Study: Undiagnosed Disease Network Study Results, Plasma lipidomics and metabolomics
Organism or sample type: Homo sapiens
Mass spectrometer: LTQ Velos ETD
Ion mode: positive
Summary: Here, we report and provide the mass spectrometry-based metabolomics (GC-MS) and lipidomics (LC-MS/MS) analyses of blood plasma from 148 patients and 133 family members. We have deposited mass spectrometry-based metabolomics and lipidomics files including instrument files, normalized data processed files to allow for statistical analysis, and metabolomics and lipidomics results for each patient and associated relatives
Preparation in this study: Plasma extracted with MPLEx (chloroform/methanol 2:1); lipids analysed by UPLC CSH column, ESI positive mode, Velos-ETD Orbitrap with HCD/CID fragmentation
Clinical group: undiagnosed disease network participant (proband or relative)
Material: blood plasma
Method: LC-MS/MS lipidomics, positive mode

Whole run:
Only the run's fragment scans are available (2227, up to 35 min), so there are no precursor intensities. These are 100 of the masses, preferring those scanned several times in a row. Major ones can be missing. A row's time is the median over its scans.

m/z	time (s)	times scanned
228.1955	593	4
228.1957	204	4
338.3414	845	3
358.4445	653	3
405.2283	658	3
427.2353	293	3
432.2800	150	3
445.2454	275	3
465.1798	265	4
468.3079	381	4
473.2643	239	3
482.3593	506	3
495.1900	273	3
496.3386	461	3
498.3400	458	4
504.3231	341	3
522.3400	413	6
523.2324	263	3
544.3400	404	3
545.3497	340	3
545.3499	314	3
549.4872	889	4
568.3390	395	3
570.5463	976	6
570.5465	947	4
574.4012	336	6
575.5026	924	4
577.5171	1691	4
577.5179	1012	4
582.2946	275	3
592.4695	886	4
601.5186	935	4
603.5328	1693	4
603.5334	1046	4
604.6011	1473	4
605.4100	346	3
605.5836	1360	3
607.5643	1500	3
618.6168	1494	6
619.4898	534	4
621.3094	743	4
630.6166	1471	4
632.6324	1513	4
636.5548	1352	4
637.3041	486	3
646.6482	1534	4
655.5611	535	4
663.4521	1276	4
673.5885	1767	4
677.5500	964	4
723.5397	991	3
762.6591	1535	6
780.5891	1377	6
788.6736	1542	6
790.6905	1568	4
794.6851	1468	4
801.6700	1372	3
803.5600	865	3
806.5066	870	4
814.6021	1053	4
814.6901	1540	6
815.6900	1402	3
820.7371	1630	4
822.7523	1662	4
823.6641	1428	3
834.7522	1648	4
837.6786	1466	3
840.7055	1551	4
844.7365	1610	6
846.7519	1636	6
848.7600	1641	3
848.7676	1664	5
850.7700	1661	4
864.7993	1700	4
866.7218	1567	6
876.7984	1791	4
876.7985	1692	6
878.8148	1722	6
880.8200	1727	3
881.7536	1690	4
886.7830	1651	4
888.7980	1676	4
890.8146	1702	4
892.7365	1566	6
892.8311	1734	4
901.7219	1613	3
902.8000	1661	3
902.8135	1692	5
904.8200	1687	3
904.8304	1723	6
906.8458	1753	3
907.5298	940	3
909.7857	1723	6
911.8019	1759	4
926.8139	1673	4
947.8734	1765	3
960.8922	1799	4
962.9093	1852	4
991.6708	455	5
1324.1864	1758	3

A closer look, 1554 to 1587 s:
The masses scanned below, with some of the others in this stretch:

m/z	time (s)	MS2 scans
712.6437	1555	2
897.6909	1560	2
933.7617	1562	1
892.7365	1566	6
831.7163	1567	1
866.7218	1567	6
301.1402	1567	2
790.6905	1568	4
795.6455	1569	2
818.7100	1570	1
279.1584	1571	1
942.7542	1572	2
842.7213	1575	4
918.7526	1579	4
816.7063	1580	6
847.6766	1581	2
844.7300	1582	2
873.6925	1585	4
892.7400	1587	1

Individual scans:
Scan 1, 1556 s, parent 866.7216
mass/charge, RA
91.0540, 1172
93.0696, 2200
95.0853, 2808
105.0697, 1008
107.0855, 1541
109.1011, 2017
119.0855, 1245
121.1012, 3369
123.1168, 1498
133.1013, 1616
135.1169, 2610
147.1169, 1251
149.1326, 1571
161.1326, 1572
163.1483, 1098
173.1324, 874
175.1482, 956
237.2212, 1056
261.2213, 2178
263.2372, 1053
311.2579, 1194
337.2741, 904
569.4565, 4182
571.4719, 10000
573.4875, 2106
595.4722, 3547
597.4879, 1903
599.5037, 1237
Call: triacylglycerol; TG 52:7; C55H92O6; [M+NH4]+.
Peak formulas, by exact mass:
  91.0540: C7H7+
  93.0696: C7H9+
  95.0853: C7H11+
  105.0697: C8H9+
  107.0855: C8H11+
  109.1011: C8H13+
  119.0855: C9H11+
  121.1012: C9H13+
  123.1168: C9H15+
  133.1013: C10H13+
  135.1169: C10H15+
  147.1169: C11H15+
  149.1326: C11H17+
  161.1326: C12H17+
  163.1483: C12H19+
  173.1324: C13H17+
  175.1482: C13H19+
  237.2212: C16H29O+
  261.2213: C18H29O+
  263.2372: C18H31O+
  311.2579: C19H35O3+
  337.2741: C21H37O3+
  569.4565: C37H61O4+
  571.4719: C37H63O4+
  573.4875: C37H65O4+
  595.4722: C39H63O4+
  597.4879: C39H65O4+
  599.5037: C39H67O4+

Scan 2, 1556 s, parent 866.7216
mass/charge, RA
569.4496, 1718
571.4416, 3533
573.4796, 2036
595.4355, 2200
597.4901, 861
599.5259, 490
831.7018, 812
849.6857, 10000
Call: Ion formula C55H96NO6+; adduct and structure open.

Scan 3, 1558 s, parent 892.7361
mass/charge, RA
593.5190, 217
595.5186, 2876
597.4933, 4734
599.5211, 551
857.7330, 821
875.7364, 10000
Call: Best ion formula, uncertain: C57H98NO6+.
Peak formulas, by exact mass:
  875.7364: C57H97NO5+•

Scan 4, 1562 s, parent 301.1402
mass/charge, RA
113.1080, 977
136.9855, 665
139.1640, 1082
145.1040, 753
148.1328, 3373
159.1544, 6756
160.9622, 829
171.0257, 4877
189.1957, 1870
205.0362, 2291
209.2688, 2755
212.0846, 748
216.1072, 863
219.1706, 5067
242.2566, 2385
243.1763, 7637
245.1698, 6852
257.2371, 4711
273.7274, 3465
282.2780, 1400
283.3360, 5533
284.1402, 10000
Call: Best ion formula, uncertain: C16H22NaO4+. A better scan would help confirm this.

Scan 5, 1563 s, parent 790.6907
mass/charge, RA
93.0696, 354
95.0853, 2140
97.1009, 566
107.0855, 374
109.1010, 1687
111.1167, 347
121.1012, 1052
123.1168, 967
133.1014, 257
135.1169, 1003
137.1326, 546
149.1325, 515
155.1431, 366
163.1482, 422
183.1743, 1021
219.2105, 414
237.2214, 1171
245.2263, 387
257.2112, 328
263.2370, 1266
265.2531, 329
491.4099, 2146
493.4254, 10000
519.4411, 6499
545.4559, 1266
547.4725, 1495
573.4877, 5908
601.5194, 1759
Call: Level 3: TG 46:3 | C49H88O6 | [M+NH4]+.
Peak formulas, by exact mass:
  95.0853: C7H11+
  97.1009: C7H13+
  109.1010: C8H13+
  121.1012: C9H13+
  123.1168: C9H15+
  135.1169: C10H15+
  137.1326: C10H17+
  149.1325: C11H17+
  163.1482: C12H19+
  183.1743: C12H23O+
  219.2105: C16H27+
  237.2214: C16H29O+
  263.2370: C18H31O+
  491.4099: C31H55O4+
  493.4254: C31H57O4+
  519.4411: C33H59O4+
  545.4559: C35H61O4+
  547.4725: C35H63O4+
  573.4877: C37H65O4+
  601.5194: C39H69O4+ (loss of C10H23NO2)

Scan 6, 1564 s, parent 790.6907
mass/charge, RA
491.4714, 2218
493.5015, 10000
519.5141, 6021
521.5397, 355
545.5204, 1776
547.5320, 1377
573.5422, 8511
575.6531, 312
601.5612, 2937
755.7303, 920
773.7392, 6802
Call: Ion formula C49H92NO6+; adduct and structure open. Class: Glycerolipids. A better scan would help confirm this.
Peak formulas, by exact mass:
  519.5141: C35H67O2+
  573.5422: C35H73O5+

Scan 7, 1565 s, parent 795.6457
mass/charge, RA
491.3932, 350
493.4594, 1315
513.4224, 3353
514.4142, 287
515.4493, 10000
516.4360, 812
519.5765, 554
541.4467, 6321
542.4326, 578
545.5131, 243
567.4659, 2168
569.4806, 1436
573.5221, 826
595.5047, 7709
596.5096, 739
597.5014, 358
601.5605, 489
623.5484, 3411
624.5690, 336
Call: Appears at about the same time as scan 5, and together they fit one molecule, C49H88O6, as [M+NH4]+ there and [M+Na]+ here. That would make the ion C49H88NaO6+.

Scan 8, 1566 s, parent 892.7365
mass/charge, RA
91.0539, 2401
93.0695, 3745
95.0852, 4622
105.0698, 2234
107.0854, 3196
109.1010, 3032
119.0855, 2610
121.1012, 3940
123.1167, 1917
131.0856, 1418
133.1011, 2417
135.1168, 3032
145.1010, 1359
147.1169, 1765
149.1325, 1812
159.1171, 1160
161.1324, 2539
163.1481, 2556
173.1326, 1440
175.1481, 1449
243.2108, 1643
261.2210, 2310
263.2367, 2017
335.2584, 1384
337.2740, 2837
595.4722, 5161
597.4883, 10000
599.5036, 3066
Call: triacylglycerol; TG 54:8; C57H94O6; [M+NH4]+.
Peak formulas, by exact mass:
  91.0539: C7H7+
  93.0695: C7H9+
  95.0852: C7H11+
  105.0698: C8H9+
  107.0854: C8H11+
  109.1010: C8H13+
  119.0855: C9H11+
  121.1012: C9H13+
  123.1167: C9H15+
  131.0856: C10H11+
  133.1011: C10H13+
  135.1168: C10H15+
  145.1010: C11H13+
  147.1169: C11H15+
  149.1325: C11H17+
  159.1171: C12H15+
  161.1324: C12H17+
  163.1481: C12H19+
  173.1326: C13H17+
  175.1481: C13H19+
  243.2108: C18H27+
  261.2210: C18H29O+
  263.2367: C18H31O+
  335.2584: C21H35O3+
  337.2740: C21H37O3+
  595.4722: C39H63O4+
  597.4883: C39H65O4+
  599.5036: C39H67O4+

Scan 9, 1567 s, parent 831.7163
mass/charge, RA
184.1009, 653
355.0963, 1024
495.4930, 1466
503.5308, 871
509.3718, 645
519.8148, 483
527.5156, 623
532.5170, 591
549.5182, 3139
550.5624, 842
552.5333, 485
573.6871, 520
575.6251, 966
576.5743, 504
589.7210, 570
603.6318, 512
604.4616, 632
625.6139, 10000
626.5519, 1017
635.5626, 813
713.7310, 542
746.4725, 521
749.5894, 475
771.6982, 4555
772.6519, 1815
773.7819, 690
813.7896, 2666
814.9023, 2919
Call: Best ion formula, uncertain: C51H95N2O6+. This ion alone may not settle the call.
Peak formulas, by exact mass:
  495.4930: C36H63+
  503.5308: C34H67N2+
  527.5156: C32H67N2O3+
  552.5333: C35H70NO3+
  575.6251: C39H79N2+
  625.6139: C40H81O4+
  626.5519: C41H72NO3+
  635.5626: C40H75O5+ (loss of C11H20N2O)
  771.6982: C49H91N2O4+ (loss of C2H4O2)

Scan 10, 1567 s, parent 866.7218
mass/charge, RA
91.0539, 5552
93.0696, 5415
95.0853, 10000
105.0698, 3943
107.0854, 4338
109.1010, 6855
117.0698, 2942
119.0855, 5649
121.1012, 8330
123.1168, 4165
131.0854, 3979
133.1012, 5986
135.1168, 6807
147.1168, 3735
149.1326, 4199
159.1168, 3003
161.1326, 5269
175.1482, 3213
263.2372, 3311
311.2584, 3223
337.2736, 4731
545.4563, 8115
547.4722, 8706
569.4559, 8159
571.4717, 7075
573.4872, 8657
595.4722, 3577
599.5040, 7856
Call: Lipid: TG 52:7 (C55H92O6, [M+NH4]+). Only the total of carbons and double bonds is known.
Peak formulas, by exact mass:
  91.0539: C7H7+
  93.0696: C7H9+
  95.0853: C7H11+
  105.0698: C8H9+
  107.0854: C8H11+
  109.1010: C8H13+
  117.0698: C9H9+
  119.0855: C9H11+
  121.1012: C9H13+
  123.1168: C9H15+
  131.0854: C10H11+
  133.1012: C10H13+
  135.1168: C10H15+
  147.1168: C11H15+
  149.1326: C11H17+
  159.1168: C12H15+
  161.1326: C12H17+
  175.1482: C13H19+
  263.2372: C18H31O+
  311.2584: C19H35O3+
  337.2736: C21H37O3+
  545.4563: C35H61O4+
  547.4722: C35H63O4+
  569.4559: C37H61O4+
  571.4717: C37H63O4+
  573.4872: C37H65O4+
  595.4722: C39H63O4+
  599.5040: C39H67O4+

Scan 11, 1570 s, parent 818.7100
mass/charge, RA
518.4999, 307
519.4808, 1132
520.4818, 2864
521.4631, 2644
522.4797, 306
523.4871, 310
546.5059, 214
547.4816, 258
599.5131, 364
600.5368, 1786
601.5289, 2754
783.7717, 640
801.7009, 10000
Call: Best ion formula, uncertain: C51H94NO6+. The selected precursor is its M+2 isotope peak.

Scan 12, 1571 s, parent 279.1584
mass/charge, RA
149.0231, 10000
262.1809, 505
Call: C16H23O4+; most likely C16H22O4 as [M+H]+. No structure assigned. Class: Benzene and substituted derivatives.
Chance of each structure for C16H22O4 [M+H]+:
  Diisobutyl phthalate, CC(C)COC(=O)c1ccccc1C(=O)OCC(C)C: 29%
  Dibutyl phthalate, CCCCOC(=O)c1ccccc1C(=O)OCCCC: 6%
  Octyl hydrogen phthalate, CCCCCCCCOC(=O)c1ccccc1C(=O)O: 5%
  MEHP, CCCCC(CC)COC(=O)c1ccccc1C(=O)O: 5%
  none of these: 55%
Peak formulas, by exact mass:
  149.0231: C8H5O3+ (loss of C8H18O)

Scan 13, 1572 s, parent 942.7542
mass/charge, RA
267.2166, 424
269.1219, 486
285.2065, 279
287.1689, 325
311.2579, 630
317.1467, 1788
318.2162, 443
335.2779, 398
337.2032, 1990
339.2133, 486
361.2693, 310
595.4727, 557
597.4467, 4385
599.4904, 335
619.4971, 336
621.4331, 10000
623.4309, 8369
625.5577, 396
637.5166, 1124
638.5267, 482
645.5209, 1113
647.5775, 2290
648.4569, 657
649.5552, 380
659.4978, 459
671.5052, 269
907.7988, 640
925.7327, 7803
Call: Best ion formula, uncertain: C61H100NO6+.

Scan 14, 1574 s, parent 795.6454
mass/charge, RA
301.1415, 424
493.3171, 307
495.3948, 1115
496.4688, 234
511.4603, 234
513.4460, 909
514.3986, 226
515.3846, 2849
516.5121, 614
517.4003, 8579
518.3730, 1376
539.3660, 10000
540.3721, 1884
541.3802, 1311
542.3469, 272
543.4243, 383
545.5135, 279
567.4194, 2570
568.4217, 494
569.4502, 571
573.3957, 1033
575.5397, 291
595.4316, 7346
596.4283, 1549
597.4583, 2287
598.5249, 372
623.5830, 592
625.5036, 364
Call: Appears at about the same time as scan 5, and the two masses fit one molecule, C49H88O6, as [M+NH4]+ there and [M+Na]+ here. So this ion is probably C49H88NaO6+.

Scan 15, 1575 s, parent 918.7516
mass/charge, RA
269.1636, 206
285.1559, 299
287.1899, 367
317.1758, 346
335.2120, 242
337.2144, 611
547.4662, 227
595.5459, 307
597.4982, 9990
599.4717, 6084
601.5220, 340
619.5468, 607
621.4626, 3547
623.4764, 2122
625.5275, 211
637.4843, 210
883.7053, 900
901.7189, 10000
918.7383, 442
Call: Best ion formula, uncertain: C59H100NO6+.
Peak formulas, by exact mass:
  337.2144: C23H29O2+
  599.4717: C41H61NO2+•
  619.5468: C43H71O2+

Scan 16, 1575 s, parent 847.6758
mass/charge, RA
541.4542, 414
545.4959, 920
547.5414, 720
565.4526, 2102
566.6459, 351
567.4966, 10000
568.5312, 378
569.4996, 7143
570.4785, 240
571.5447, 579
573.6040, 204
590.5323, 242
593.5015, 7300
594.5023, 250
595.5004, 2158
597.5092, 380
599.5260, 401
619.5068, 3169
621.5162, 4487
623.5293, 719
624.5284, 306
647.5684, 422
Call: Ion formula C53H92NaO6+; adduct and structure open. A better scan would help confirm this.

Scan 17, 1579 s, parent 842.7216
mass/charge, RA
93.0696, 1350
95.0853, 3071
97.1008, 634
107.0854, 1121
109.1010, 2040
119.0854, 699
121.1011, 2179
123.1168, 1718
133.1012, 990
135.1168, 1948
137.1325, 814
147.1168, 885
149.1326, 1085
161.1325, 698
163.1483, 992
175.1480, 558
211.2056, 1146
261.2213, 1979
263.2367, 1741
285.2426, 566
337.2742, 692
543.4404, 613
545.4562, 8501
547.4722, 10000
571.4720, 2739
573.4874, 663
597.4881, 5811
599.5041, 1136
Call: Lipid: TG 50:5 (C53H92O6, [M+NH4]+). Sum composition; the individual chains are not resolved.
Peak formulas, by exact mass:
  93.0696: C7H9+
  95.0853: C7H11+
  97.1008: C7H13+
  107.0854: C8H11+
  109.1010: C8H13+
  119.0854: C9H11+
  121.1011: C9H13+
  123.1168: C9H15+
  133.1012: C10H13+
  135.1168: C10H15+
  137.1325: C10H17+
  147.1168: C11H15+
  149.1326: C11H17+
  161.1325: C12H17+
  163.1483: C12H19+
  175.1480: C13H19+
  211.2056: C14H27O+
  261.2213: C18H29O+
  263.2367: C18H31O+
  285.2426: C17H33O3+
  337.2742: C21H37O3+
  543.4404: C35H59O4+
  545.4562: C35H61O4+
  547.4722: C35H63O4+
  571.4720: C37H63O4+
  573.4874: C37H65O4+
  597.4881: C39H65O4+
  599.5041: C39H67O4+

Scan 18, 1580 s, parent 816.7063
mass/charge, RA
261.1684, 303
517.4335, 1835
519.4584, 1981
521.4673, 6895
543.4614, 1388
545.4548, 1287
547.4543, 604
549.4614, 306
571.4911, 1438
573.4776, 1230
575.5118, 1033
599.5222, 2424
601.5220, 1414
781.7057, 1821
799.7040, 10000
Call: Ion formula C51H94NO6+; adduct and structure open. Class: Glycerolipids.
Peak formulas, by exact mass:
  543.4614: C32H63O6+
  545.4548: C35H61O4+
  571.4911: C34H67O6+
  599.5222: C36H71O6+
  799.7040: C51H93NO5+•

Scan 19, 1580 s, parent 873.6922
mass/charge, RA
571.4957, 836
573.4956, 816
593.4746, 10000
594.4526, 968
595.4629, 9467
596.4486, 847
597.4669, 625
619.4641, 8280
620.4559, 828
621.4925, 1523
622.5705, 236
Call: Ion formula C55H94NaO6+; adduct and structure open. A better scan would help confirm this.

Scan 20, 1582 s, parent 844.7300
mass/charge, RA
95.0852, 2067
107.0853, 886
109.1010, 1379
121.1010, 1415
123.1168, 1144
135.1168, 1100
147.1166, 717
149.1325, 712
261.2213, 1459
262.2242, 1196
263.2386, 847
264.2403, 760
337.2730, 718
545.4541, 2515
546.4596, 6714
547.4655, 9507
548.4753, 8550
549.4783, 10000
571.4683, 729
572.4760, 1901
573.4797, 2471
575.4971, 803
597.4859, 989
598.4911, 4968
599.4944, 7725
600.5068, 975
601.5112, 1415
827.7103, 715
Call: Best ion formula, uncertain: C53H96NO6+. The selected precursor is its M+2 isotope peak.

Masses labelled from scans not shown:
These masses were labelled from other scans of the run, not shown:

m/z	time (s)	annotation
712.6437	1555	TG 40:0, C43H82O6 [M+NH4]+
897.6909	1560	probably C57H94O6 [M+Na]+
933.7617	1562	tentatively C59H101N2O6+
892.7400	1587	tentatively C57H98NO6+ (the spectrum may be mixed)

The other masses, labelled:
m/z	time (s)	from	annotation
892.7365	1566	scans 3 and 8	TG 54:8, C57H94O6 [M+NH4]+
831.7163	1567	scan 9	tentatively C51H95N2O6+
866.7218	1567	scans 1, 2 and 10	TG 52:7, C55H92O6 [M+NH4]+
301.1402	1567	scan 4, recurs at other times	tentatively C16H22NaO4+ (perhaps background, or a peak's tail)
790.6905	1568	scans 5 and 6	TG 46:3, C49H88O6 [M+NH4]+
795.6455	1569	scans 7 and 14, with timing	probably [M+Na]+ of the molecule that gives 790.6905 (TG 46:3)
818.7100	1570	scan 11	perhaps an isotope peak of C51H94NO6+
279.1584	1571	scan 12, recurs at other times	probably C16H22O4 [M+H]+ (perhaps background, or a peak's tail)
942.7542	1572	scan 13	tentatively C61H100NO6+
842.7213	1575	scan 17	TG 50:5, C53H92O6 [M+NH4]+
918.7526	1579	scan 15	tentatively C59H100NO6+
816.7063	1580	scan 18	C51H94NO6+
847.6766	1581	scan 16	probably C53H92NaO6+
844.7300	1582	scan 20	perhaps an isotope peak of C53H96NO6+
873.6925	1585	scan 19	probably C55H94NaO6+

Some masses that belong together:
- At 1568 s, 2 masses probably come from one molecule, TG 46:3 (C49H88O6): 790.6905 [M+NH4]+ and 795.6455 [M+Na]+.